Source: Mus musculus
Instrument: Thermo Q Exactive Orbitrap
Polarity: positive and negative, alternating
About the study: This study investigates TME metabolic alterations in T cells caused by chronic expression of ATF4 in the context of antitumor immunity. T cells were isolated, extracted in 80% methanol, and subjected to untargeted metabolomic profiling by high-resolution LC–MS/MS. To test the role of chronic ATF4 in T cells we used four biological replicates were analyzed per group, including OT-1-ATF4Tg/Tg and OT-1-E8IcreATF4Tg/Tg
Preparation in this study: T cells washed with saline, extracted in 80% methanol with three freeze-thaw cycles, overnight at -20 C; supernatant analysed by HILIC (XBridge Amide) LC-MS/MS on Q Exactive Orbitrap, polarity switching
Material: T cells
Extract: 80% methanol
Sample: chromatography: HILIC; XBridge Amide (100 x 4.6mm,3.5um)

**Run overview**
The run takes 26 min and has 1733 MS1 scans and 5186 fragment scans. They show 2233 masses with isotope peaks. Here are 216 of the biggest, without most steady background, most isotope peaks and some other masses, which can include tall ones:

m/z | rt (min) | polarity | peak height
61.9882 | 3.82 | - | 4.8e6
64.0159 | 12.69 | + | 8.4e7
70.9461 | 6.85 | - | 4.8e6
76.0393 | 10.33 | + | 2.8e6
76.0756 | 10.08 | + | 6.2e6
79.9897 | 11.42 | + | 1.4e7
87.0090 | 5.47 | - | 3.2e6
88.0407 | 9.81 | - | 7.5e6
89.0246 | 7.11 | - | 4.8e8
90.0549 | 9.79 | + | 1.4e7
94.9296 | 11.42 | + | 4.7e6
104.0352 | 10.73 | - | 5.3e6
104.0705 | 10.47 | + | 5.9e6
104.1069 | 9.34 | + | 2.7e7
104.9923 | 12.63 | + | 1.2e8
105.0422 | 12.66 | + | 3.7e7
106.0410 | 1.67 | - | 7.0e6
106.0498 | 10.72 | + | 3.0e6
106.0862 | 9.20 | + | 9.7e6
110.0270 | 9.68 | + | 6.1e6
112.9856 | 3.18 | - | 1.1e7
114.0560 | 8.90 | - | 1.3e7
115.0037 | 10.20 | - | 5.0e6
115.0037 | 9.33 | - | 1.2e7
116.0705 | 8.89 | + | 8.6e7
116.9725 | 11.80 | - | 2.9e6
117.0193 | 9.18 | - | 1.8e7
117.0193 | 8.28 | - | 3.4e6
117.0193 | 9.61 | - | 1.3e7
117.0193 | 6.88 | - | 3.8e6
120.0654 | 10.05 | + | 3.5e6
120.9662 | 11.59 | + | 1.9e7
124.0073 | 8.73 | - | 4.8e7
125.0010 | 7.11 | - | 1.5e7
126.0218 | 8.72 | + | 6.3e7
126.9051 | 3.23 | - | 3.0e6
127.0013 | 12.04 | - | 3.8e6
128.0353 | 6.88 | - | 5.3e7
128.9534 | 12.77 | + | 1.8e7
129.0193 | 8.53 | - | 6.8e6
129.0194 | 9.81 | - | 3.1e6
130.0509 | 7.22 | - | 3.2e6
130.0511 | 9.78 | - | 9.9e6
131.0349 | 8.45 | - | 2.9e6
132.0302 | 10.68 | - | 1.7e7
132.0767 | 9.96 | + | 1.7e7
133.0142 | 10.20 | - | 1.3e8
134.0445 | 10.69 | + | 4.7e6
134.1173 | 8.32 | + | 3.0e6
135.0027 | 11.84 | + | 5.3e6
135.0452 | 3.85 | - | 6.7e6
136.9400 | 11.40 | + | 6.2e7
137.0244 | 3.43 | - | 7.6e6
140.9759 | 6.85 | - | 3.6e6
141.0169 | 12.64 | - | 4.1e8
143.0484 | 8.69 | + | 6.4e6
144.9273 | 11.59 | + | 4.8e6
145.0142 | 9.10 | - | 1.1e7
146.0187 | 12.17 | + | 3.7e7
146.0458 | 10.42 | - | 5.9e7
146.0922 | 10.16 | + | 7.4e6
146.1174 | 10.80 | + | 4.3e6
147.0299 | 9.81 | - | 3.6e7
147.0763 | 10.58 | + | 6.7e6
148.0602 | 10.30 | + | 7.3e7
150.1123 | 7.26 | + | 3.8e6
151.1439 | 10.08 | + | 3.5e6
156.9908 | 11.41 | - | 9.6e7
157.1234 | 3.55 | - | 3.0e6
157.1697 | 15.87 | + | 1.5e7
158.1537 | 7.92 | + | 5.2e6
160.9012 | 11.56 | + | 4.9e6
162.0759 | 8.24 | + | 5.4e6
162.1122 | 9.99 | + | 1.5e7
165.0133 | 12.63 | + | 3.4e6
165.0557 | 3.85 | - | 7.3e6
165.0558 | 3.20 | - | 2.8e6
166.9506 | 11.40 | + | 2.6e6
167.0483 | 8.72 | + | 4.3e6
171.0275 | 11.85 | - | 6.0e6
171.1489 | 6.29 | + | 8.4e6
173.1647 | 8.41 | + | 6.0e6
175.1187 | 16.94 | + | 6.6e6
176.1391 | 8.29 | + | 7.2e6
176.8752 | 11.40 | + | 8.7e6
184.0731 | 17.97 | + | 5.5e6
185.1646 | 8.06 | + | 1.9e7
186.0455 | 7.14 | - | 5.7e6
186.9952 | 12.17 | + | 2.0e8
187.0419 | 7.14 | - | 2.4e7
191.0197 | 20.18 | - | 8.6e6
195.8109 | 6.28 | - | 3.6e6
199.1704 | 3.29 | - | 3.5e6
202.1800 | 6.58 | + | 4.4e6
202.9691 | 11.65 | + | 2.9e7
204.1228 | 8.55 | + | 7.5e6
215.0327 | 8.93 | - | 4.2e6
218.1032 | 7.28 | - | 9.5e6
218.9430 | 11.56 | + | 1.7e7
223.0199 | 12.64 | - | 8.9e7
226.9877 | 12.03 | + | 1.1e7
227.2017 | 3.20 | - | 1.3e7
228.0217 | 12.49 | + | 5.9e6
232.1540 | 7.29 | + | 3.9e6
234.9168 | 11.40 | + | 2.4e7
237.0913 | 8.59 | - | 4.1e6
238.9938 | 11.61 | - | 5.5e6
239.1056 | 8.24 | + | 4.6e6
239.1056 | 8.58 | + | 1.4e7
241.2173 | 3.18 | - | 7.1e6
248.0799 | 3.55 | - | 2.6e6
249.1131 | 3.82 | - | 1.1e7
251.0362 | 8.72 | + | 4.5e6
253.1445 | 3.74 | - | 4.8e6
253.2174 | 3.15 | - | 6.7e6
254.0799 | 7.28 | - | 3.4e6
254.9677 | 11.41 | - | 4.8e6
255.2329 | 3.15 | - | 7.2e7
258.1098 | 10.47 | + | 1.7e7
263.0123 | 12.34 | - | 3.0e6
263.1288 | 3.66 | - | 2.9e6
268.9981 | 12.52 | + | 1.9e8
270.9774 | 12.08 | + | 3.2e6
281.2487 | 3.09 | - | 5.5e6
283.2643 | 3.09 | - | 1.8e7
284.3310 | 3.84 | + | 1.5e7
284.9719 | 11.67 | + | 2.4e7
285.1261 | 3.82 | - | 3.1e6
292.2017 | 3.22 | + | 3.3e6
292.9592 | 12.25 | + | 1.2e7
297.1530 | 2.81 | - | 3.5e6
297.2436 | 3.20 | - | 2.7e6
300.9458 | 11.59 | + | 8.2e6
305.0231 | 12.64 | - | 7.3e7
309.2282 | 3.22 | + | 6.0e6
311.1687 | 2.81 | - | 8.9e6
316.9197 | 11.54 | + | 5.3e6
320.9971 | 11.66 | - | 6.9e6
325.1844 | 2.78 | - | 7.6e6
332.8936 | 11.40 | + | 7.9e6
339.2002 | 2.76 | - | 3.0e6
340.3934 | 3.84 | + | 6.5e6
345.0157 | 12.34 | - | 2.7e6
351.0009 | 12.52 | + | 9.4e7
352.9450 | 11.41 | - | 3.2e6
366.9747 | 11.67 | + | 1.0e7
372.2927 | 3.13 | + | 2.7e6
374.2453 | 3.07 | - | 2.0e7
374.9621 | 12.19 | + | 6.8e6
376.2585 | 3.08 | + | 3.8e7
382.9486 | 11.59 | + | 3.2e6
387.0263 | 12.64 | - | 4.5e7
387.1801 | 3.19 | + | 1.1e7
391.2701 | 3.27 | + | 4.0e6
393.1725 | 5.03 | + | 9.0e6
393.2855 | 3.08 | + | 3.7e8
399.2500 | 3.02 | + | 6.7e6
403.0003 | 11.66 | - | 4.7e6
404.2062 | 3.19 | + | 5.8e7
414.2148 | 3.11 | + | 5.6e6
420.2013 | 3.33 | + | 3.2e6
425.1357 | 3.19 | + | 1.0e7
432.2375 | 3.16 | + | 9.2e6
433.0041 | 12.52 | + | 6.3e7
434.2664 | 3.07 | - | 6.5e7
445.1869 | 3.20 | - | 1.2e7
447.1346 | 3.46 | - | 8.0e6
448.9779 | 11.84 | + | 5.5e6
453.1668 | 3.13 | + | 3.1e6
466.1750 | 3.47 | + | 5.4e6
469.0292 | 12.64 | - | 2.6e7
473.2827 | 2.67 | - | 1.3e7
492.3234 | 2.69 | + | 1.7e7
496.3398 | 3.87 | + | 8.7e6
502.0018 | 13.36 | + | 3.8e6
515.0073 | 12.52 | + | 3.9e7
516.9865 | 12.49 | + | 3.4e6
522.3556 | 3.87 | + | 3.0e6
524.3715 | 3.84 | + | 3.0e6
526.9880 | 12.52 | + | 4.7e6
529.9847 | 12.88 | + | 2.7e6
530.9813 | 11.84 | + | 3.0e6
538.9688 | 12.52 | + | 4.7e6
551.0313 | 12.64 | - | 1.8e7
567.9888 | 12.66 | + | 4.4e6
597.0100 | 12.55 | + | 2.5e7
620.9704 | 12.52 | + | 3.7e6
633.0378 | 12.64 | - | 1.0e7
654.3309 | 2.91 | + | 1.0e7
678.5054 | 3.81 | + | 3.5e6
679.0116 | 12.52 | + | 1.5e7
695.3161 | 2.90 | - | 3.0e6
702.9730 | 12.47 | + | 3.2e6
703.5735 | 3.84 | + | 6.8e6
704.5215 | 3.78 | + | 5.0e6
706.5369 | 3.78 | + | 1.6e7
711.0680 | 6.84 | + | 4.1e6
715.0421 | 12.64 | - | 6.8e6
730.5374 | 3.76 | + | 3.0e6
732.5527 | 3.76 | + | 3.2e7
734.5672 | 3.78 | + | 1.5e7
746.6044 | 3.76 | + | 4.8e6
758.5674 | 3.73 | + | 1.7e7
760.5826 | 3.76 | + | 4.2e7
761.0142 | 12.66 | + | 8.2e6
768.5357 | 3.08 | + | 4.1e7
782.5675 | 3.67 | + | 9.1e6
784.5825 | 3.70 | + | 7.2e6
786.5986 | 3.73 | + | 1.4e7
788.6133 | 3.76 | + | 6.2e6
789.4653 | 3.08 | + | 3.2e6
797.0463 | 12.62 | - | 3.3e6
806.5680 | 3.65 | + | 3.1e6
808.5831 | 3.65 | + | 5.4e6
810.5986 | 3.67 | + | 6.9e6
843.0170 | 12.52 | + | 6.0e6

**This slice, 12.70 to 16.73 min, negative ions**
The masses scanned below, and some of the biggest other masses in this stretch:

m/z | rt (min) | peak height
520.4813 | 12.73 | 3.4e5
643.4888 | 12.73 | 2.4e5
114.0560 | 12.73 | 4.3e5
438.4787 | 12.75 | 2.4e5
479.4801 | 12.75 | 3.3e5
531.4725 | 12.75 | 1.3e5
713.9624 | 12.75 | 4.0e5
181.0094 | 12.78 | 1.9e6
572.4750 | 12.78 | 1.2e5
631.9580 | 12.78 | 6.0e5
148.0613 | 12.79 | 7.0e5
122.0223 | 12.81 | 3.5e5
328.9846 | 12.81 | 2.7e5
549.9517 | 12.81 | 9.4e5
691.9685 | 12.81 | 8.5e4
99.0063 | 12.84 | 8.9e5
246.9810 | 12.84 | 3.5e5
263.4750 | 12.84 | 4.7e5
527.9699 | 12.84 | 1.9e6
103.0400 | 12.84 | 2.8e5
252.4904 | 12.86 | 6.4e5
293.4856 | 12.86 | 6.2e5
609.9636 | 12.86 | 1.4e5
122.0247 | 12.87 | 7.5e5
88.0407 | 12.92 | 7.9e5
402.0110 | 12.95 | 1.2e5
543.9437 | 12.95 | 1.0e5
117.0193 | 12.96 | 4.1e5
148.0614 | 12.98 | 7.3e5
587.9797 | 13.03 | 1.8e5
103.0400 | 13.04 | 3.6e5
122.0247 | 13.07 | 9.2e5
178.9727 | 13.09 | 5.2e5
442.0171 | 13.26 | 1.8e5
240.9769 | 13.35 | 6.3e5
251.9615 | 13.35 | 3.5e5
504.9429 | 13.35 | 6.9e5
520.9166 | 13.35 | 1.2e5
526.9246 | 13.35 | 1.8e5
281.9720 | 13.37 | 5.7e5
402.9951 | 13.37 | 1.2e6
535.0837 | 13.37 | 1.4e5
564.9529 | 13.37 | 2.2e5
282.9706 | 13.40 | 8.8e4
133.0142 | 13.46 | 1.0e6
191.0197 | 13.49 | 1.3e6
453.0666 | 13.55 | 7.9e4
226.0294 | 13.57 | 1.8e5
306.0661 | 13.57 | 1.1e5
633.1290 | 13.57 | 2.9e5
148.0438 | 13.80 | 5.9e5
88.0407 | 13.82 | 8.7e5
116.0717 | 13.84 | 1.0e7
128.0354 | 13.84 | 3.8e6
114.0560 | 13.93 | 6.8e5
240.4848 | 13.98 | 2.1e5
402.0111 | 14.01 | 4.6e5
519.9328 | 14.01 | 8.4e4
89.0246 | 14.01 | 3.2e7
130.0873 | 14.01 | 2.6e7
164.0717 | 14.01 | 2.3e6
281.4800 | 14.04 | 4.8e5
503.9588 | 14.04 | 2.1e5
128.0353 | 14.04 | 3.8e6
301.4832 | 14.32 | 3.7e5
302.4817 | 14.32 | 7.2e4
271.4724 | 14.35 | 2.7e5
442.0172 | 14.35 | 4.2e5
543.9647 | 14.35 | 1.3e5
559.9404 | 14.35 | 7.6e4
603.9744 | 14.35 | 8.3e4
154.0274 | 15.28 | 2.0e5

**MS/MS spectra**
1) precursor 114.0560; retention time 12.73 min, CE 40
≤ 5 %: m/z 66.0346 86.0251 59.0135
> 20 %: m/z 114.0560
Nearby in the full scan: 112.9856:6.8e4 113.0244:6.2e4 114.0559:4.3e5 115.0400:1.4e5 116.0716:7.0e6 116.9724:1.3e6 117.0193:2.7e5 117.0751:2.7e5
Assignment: Likely formula C5H9NO2 ([M-H]-, ion C5H8NO2-). Estimated probability 0.90.
Peak formulas, by exact mass: m/z 114.0560 precursor; m/z 86.0251 C3H4NO2- (loss of C2H4); m/z 66.0346 C4H4N- (loss of CH4O2); m/z 59.0135 C2H3O2- (loss of C3H5N)
Chance of each structure for C5H9NO2 [M-H]-: N-Allylglycine, C=CCNCC(=O)O (14%); 1-Aminocyclobutanecarboxylic acid, NC1(C(=O)O)CCC1 (8%); 4-amino-2-methylenebutanoic acid, C=C(CCN)C(=O)O (4%); other (74%)

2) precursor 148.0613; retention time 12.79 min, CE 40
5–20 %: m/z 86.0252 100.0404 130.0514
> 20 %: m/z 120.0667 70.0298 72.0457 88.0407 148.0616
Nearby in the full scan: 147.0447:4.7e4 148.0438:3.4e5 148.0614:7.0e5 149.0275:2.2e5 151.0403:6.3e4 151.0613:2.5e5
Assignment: The ion is C5H10NO4-. Estimated probability 1.00.
Peak formulas, by exact mass: m/z 148.0616 precursor; m/z 130.0514 C5H8NO3- (loss of H2O); m/z 120.0667 C4H10NO3- (loss of CO); m/z 100.0404 C4H6NO2- (loss of CH4O2); m/z 88.0407 C3H6NO2- (loss of C2H4O2); m/z 86.0252 C3H4NO2- (loss of C2H6O2); m/z 72.0457 C3H6NO- (loss of C2H4O3); m/z 70.0298 C3H4NO- (loss of C2H6O3)

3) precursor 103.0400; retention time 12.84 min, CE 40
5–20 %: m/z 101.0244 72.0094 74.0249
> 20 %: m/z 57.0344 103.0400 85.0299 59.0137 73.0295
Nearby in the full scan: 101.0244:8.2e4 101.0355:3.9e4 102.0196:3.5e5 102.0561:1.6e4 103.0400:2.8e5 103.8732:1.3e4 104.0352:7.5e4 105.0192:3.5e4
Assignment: The ion is C4H7O3-. Estimated probability 1.00.
Peak formulas, by exact mass: m/z 103.0400 precursor; m/z 85.0299 C4H5O2- (loss of H2O); m/z 73.0295 C3H5O2- (loss of CH2O); m/z 59.0137 C2H3O2- (loss of C2H4O); m/z 57.0344 C3H5O- (loss of CH2O2)

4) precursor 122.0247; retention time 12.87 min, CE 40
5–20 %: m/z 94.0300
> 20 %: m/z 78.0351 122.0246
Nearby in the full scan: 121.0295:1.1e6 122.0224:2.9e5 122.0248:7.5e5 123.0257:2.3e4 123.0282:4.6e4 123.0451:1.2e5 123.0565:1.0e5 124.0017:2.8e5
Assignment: Likely formula C6H5NO2 ([M-H]-, ion C6H4NO2-). Estimated probability 0.99. Likely class: Pyridines and derivatives.
Peak formulas, by exact mass: m/z 122.0246 precursor; m/z 94.0300 C5H4NO- (loss of CO); m/z 78.0351 C5H4N- (loss of CO2)
Chance of each structure for C6H5NO2 [M-H]-: nicotinic acid, O=C(O)c1cccnc1 (18%); Isonicotinic acid, O=C(O)c1ccncc1 (6%); 3,4-didehydro-1,2-dihydropyridine-6-carboxylic acid, O=C(O)C1=CC#CCN1 (4%); other (72%)

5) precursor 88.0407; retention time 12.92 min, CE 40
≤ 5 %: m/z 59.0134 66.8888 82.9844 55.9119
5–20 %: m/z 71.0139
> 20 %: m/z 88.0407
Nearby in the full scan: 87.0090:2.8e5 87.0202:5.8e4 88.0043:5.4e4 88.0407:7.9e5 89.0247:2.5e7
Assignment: Likely formula C3H7NO2 ([M-H]-, ion C3H6NO2-). Estimated probability 0.90.
Peak formulas, by exact mass: m/z 88.0407 precursor; m/z 71.0139 C3H3O2- (loss of NH3); m/z 59.0134 C2H3O2- (loss of CH3N)
Chance of each structure for C3H7NO2 [M-H]-: beta-Alanine, NCCC(=O)O (41%); Alanine, CC(N)C(=O)O (3%); other (56%)

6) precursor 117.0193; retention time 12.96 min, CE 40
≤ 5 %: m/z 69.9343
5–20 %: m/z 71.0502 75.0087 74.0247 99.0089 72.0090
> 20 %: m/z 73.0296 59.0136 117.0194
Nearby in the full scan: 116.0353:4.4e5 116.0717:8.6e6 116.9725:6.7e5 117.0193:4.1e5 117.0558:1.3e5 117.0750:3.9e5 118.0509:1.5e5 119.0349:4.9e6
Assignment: The ion is C4H5O4-. Estimated probability 1.00.
Peak formulas, by exact mass: m/z 117.0194 precursor; m/z 99.0089 C4H3O3- (loss of H2O); m/z 75.0087 C2H3O3- (loss of C2H2O); m/z 73.0296 C3H5O2- (loss of CO2); m/z 59.0136 C2H3O2- (loss of C2H2O2)

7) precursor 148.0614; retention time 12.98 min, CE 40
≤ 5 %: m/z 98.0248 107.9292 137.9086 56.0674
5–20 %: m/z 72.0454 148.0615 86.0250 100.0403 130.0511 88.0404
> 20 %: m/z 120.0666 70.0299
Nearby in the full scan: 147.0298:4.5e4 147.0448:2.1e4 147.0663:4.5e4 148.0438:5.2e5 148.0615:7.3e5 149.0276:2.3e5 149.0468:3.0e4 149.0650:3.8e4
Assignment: The ion is C5H10NO4-. Estimated probability 1.00.
Peak formulas, by exact mass: m/z 148.0615 precursor; m/z 130.0511 C5H8NO3- (loss of H2O); m/z 120.0666 C4H10NO3- (loss of CO); m/z 100.0403 C4H6NO2- (loss of CH4O2); m/z 98.0248 C4H4NO2-; m/z 88.0404 C3H6NO2- (loss of C2H4O2); m/z 86.0250 C3H4NO2- (loss of C2H6O2); m/z 72.0454 C3H6NO- (loss of C2H4O3); m/z 70.0299 C3H4NO- (loss of C2H6O3)

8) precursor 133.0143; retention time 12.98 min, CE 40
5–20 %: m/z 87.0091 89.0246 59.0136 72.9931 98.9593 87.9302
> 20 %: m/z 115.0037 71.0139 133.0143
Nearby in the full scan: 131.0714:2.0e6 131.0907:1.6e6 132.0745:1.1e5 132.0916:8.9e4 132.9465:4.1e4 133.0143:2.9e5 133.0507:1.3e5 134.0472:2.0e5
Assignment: The ion is C4H5O5-. Estimated probability 1.00.
Peak formulas, by exact mass: m/z 133.0143 precursor; m/z 115.0037 C4H3O4- (loss of H2O); m/z 89.0246 C3H5O3- (loss of CO2); m/z 87.0091 C3H3O3- (loss of CH2O2); m/z 72.9931 C2HO3- (loss of C2H4O2); m/z 71.0139 C3H3O2- (loss of CH2O3); m/z 59.0136 C2H3O2- (loss of C2H2O3)

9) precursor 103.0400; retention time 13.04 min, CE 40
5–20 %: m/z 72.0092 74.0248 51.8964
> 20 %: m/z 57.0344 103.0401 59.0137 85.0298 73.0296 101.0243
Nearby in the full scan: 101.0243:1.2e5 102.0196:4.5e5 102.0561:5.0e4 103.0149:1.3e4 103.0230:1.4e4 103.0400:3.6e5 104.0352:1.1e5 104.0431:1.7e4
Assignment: The ion is C4H7O3-. Estimated probability 1.00.
Peak formulas, by exact mass: m/z 103.0401 precursor; m/z 85.0298 C4H5O2- (loss of H2O); m/z 73.0296 C3H5O2- (loss of CH2O); m/z 59.0137 C2H3O2- (loss of C2H4O); m/z 57.0344 C3H5O- (loss of CH2O2)

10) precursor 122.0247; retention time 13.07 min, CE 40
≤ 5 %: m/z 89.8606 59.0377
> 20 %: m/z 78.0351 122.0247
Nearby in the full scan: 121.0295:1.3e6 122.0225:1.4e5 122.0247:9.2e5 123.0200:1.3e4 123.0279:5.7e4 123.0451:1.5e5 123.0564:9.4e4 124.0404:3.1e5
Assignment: Likely formula C6H5NO2 ([M-H]-, ion C6H4NO2-). Estimated probability 0.98.
Peak formulas, by exact mass: m/z 122.0247 precursor; m/z 78.0351 C5H4N- (loss of CO2)
Chance of each structure for C6H5NO2 [M-H]-: nicotinic acid, O=C(O)c1cccnc1 (41%); Isonicotinic acid, O=C(O)c1ccncc1 (12%); 5-cyanopenta-2,4-dienoic acid, N#CC=CC=CC(=O)O (3%); other (44%)

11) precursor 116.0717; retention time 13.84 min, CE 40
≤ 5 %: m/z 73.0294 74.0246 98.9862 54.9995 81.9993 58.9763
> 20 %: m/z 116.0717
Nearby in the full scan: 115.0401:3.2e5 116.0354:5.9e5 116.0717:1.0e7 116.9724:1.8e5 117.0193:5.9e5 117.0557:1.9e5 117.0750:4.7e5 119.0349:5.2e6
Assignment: The ion is C5H10NO2-.

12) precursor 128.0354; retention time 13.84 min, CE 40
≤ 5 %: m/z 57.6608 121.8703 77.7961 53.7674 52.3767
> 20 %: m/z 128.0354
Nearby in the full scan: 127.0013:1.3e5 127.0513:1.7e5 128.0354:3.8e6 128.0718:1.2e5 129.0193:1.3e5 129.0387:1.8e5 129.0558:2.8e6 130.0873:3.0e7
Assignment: The ion is C5H6NO3-. A better scan would help confirm this.

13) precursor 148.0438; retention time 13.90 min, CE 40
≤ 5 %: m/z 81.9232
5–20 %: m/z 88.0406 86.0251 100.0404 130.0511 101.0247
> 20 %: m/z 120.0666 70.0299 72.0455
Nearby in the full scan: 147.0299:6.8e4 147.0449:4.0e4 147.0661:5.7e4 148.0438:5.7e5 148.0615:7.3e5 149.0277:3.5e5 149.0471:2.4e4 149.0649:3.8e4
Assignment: The ion is C5H10NO2S-. Estimated probability 0.94. Likely class: Carboxylic acids and derivatives. The spectrum may be mixed.
Peak formulas, by exact mass: m/z 100.0404 C4H6NO2- (loss of CH4S); m/z 88.0406 C3H6NO2- (loss of C2H4S); m/z 86.0251 C3H4NO2- (loss of C2H6S); m/z 72.0455 C3H6NO- (loss of C2H4OS); m/z 70.0299 C3H4NO- (loss of C2H6OS)

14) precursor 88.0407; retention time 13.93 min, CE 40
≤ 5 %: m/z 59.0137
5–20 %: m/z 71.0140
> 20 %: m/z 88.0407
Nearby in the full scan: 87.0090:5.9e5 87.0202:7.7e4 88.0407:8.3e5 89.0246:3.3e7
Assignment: Tentatively Alanine, CC(N)C(=O)O or a related isomer (C3H7NO2, [M-H]-). Estimated probability 0.53. Likely class: Carboxylic acids and derivatives.
Peak formulas, by exact mass: m/z 88.0407 precursor; m/z 71.0140 C3H3O2- (loss of NH3); m/z 59.0137 C2H3O2- (loss of CH3N)
Chance of each structure for C3H7NO2 [M-H]-: Alanine, CC(N)C(=O)O (41%); beta-Alanine, NCCC(=O)O (6%); other (53%)

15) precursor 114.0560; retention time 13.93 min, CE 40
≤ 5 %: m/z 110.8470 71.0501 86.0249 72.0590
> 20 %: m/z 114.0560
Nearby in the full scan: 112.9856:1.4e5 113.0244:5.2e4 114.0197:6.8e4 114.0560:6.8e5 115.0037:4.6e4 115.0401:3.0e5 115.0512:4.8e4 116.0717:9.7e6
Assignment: Likely formula C5H9NO2 ([M-H]-, ion C5H8NO2-). Estimated probability 0.84.
Peak formulas, by exact mass: m/z 114.0560 precursor; m/z 86.0249 C3H4NO2- (loss of C2H4); m/z 71.0501 C4H7O- (loss of HNCO)

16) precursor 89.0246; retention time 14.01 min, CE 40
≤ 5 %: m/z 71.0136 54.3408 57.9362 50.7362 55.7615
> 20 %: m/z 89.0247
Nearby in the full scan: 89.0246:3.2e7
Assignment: The ion is C3H5O3-. Possibly formed in the source.

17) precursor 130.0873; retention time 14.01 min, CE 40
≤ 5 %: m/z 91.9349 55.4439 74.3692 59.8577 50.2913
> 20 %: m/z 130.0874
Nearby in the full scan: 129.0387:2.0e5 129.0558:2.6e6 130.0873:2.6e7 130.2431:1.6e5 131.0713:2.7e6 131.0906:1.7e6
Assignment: The ion is C6H12NO2-. A better scan would help confirm this.

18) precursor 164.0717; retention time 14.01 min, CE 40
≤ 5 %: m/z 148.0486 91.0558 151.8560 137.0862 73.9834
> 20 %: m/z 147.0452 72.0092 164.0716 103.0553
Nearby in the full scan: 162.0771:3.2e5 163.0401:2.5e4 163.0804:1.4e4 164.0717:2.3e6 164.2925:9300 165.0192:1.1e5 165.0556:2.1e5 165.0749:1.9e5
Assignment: [M-H]- of C9H11NO2, probably Phenylalanine, NC(Cc1ccccc1)C(=O)O. Estimated probability 0.74. Likely class: Carboxylic acids and derivatives.
Peak formulas, by exact mass: m/z 164.0716 precursor; m/z 147.0452 C9H7O2- (loss of NH3); m/z 103.0553 C8H7- (loss of CH3NO2); m/z 91.0558 C7H7- (piece *Cc1ccccc1); m/z 72.0092 C2H2NO2- (loss of C7H8)
Chance of each structure for C9H11NO2 [M-H]-: Phenylalanine, NC(Cc1ccccc1)C(=O)O (74%); other (26%)

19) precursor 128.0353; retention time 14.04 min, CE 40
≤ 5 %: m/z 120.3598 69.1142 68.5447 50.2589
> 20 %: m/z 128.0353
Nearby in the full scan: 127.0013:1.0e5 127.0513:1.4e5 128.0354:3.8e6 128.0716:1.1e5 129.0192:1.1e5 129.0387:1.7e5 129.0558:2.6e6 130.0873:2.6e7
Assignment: The ion is C5H6NO3-. A better scan would help confirm this.

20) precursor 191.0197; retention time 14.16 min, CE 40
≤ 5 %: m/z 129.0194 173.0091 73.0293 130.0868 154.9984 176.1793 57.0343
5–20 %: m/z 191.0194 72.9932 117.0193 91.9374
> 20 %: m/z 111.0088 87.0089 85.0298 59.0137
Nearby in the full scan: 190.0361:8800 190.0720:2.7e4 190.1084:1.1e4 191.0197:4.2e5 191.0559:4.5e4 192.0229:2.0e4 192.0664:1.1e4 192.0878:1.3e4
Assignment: Putatively Citric acid (C6H8O7, [M-H]-): O=C(O)CC(O)(CC(=O)O)C(=O)O. Belongs to Organic acids and derivatives / Carboxylic acids and derivatives.
Peak formulas, by exact mass: m/z 191.0194 precursor; m/z 173.0091 C6H5O6- (loss of H2O); m/z 129.0194 C5H5O4- (loss of CH2O3); m/z 111.0088 C5H3O3- (loss of CH4O4); m/z 87.0089 C3H3O3-; m/z 85.0298 C4H5O2-; m/z 57.0343 C3H5O-

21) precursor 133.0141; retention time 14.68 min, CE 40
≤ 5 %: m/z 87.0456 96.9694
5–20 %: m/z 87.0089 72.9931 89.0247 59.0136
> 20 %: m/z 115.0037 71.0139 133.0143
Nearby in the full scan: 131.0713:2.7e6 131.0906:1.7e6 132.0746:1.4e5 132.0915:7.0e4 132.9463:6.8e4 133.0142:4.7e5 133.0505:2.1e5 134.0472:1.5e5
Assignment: The ion is C4H5O5-. Estimated probability 1.00.
Peak formulas, by exact mass: m/z 133.0143 precursor; m/z 115.0037 C4H3O4- (loss of H2O); m/z 89.0247 C3H5O3- (loss of CO2); m/z 87.0089 C3H3O3- (loss of CH2O2); m/z 72.9931 C2HO3- (loss of C2H4O2); m/z 71.0139 C3H3O2- (loss of CH2O3); m/z 59.0136 C2H3O2- (loss of C2H2O3)

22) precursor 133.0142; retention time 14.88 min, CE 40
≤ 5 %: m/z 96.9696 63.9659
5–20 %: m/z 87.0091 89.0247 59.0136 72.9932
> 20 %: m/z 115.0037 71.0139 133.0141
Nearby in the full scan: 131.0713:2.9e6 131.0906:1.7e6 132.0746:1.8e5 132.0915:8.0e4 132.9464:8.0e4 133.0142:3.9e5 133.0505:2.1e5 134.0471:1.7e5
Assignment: Malic acid, C4H6O5, [M-H]-, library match (level 2). SMILES C(=O)(O)C(O)CC(=O)O. Belongs to Hydroxy acids and derivatives.
Peak formulas, by exact mass: m/z 133.0141 precursor; m/z 115.0037 C4H3O4- (loss of H2O); m/z 89.0247 C3H5O3- (loss of CO2); m/z 87.0091 C3H3O3- (loss of CH2O2); m/z 72.9932 C2HO3- (loss of C2H4O2); m/z 71.0139 C3H3O2- (loss of CH2O3); m/z 59.0136 C2H3O2- acetate or sugar cross-ring ion

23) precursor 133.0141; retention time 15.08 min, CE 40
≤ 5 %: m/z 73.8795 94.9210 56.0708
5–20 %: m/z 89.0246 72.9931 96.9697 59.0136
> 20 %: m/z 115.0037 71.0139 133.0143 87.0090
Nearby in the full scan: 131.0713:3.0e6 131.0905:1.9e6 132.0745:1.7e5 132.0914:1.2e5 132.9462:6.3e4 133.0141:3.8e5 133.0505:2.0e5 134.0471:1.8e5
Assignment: Putatively Malic acid (C4H6O5, [M-H]-): OC(CC(=O)O)C(=O)O. Class: Hydroxy acids and derivatives.
Peak formulas, by exact mass: m/z 133.0143 precursor; m/z 115.0037 C4H3O4- (loss of H2O); m/z 89.0246 C3H5O3- (loss of CO2); m/z 87.0090 C3H3O3- (loss of CH2O2); m/z 72.9931 C2HO3- (loss of C2H4O2); m/z 71.0139 C3H3O2- (loss of CH2O3)

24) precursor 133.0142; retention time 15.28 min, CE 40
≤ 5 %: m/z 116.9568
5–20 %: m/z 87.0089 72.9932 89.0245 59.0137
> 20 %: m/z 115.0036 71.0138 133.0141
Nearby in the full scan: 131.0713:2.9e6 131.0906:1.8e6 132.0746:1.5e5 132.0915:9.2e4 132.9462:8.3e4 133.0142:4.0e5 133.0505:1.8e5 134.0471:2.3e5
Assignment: The ion is C4H5O5-. Estimated probability 1.00.
Peak formulas, by exact mass: m/z 133.0141 precursor; m/z 115.0036 C4H3O4- (loss of H2O); m/z 89.0245 C3H5O3- (loss of CO2); m/z 87.0089 C3H3O3- (loss of CH2O2); m/z 72.9932 C2HO3- (loss of C2H4O2); m/z 71.0138 C3H3O2- (loss of CH2O3); m/z 59.0137 C2H3O2- (loss of C2H2O3)

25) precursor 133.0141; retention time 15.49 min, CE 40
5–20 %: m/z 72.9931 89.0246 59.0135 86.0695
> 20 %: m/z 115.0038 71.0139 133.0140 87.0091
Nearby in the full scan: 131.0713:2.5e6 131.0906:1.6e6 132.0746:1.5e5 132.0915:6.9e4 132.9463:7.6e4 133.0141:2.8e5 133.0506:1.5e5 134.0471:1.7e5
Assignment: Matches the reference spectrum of Malic acid. Formula C4H6O5, ion [M-H]-, structure O=C(O)CC(O)C(=O)O.
Peak formulas, by exact mass: m/z 133.0140 precursor; m/z 115.0038 C4H3O4- (loss of H2O); m/z 89.0246 C3H5O3- (loss of CO2); m/z 87.0091 C3H3O3- (loss of CH2O2); m/z 72.9931 C2HO3- (loss of C2H4O2); m/z 71.0139 C3H3O2- (loss of CH2O3); m/z 59.0135 C2H3O2- acetate or sugar cross-ring ion

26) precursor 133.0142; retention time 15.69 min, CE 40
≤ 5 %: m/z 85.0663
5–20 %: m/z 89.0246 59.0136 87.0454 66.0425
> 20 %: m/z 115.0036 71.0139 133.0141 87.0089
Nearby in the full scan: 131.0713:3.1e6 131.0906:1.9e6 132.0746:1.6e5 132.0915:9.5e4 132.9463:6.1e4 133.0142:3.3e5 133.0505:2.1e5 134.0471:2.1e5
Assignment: [M-H]-, C4H6O5, O=C(O)CC(O)C(=O)O, Malic acid [level 2]. Compound class: Hydroxy acids and derivatives.
Peak formulas, by exact mass: m/z 133.0141 precursor; m/z 115.0036 C4H3O4- (loss of H2O); m/z 89.0246 C3H5O3- (loss of CO2); m/z 87.0089 C3H3O3- (loss of CH2O2); m/z 71.0139 C3H3O2- (loss of CH2O3); m/z 59.0136 C2H3O2- acetate or sugar cross-ring ion

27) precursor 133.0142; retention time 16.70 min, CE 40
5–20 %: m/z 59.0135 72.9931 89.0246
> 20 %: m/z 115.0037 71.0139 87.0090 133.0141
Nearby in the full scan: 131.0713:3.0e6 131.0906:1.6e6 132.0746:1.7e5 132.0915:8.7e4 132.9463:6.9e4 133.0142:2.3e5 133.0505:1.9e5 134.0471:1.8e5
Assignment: [M-H]- of Malic acid (C4H6O5); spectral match. O=C(O)CC(O)C(=O)O.
Peak formulas, by exact mass: m/z 133.0141 precursor; m/z 115.0037 C4H3O4- (loss of H2O); m/z 89.0246 C3H5O3- (loss of CO2); m/z 87.0090 C3H3O3- (loss of CH2O2); m/z 72.9931 C2HO3- (loss of C2H4O2); m/z 71.0139 C3H3O2- (loss of CH2O3); m/z 59.0135 C2H3O2- acetate or sugar cross-ring ion

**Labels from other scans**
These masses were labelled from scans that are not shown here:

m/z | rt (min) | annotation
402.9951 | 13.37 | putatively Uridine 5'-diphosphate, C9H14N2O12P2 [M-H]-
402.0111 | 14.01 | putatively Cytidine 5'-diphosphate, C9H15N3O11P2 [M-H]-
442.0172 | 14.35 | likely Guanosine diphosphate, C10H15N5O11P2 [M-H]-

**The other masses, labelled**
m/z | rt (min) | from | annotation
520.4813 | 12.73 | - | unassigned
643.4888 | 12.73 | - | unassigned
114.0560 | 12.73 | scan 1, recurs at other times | probably C5H9NO2 [M-H]- (perhaps background, or a peak's tail)
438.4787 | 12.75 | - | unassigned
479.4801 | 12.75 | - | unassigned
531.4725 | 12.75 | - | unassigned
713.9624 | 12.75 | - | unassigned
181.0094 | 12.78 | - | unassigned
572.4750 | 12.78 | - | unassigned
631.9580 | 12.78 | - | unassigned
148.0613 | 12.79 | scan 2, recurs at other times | C5H10NO4- (perhaps background, or a peak's tail)
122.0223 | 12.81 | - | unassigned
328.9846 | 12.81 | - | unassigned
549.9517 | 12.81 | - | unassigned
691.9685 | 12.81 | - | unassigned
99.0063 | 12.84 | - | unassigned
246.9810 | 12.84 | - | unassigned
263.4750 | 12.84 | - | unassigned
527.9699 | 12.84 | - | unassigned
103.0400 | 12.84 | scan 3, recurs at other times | C4H7O3- (perhaps background, or a peak's tail)
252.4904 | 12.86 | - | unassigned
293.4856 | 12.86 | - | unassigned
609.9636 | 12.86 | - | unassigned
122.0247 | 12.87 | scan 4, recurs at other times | probably C6H5NO2 [M-H]- (perhaps background, or a peak's tail)
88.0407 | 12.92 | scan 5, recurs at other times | probably C3H7NO2 [M-H]- (perhaps background, or a peak's tail)
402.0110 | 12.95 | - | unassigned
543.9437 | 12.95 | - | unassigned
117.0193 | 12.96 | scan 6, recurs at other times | C4H5O4- (perhaps background, or a peak's tail)
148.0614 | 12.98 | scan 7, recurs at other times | C5H10NO4- (perhaps background, or a peak's tail)
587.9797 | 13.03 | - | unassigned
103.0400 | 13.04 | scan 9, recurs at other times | C4H7O3- (perhaps background, or a peak's tail)
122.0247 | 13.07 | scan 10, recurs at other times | probably C6H5NO2 [M-H]- (perhaps background, or a peak's tail)
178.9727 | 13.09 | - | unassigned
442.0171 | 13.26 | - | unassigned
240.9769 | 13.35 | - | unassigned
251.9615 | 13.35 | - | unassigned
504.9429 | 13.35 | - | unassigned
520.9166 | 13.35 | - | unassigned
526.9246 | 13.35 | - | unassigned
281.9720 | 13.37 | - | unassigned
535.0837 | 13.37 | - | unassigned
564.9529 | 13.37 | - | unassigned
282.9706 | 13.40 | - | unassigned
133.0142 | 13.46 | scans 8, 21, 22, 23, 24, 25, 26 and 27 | putatively Malic acid, C4H6O5 [M-H]-
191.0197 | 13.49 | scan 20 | putatively Citric acid, C6H8O7 [M-H]-
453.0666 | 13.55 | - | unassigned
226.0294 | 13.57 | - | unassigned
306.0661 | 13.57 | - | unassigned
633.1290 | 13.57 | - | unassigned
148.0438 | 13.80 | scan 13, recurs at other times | C5H10NO2S- (the spectrum may be mixed) (perhaps background, or a peak's tail)
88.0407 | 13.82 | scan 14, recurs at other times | tentatively Alanine or an isomer, C3H7NO2 [M-H]- (perhaps background, or a peak's tail)
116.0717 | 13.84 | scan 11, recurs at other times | probably C5H10NO2- (perhaps background, or a peak's tail)
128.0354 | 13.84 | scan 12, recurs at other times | probably C5H6NO3- (perhaps background, or a peak's tail)
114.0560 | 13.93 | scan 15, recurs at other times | probably C5H9NO2 [M-H]- (perhaps background, or a peak's tail)
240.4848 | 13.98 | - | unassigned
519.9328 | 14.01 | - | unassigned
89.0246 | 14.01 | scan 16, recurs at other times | probably C3H5O3- (perhaps background, or a peak's tail)
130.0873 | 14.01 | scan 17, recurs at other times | probably C6H12NO2- (perhaps background, or a peak's tail)
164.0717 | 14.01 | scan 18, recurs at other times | likely Phenylalanine, C9H11NO2 [M-H]- (perhaps background, or a peak's tail)
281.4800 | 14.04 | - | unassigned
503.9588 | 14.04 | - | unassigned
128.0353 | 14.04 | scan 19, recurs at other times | probably C5H6NO3- (perhaps background, or a peak's tail)
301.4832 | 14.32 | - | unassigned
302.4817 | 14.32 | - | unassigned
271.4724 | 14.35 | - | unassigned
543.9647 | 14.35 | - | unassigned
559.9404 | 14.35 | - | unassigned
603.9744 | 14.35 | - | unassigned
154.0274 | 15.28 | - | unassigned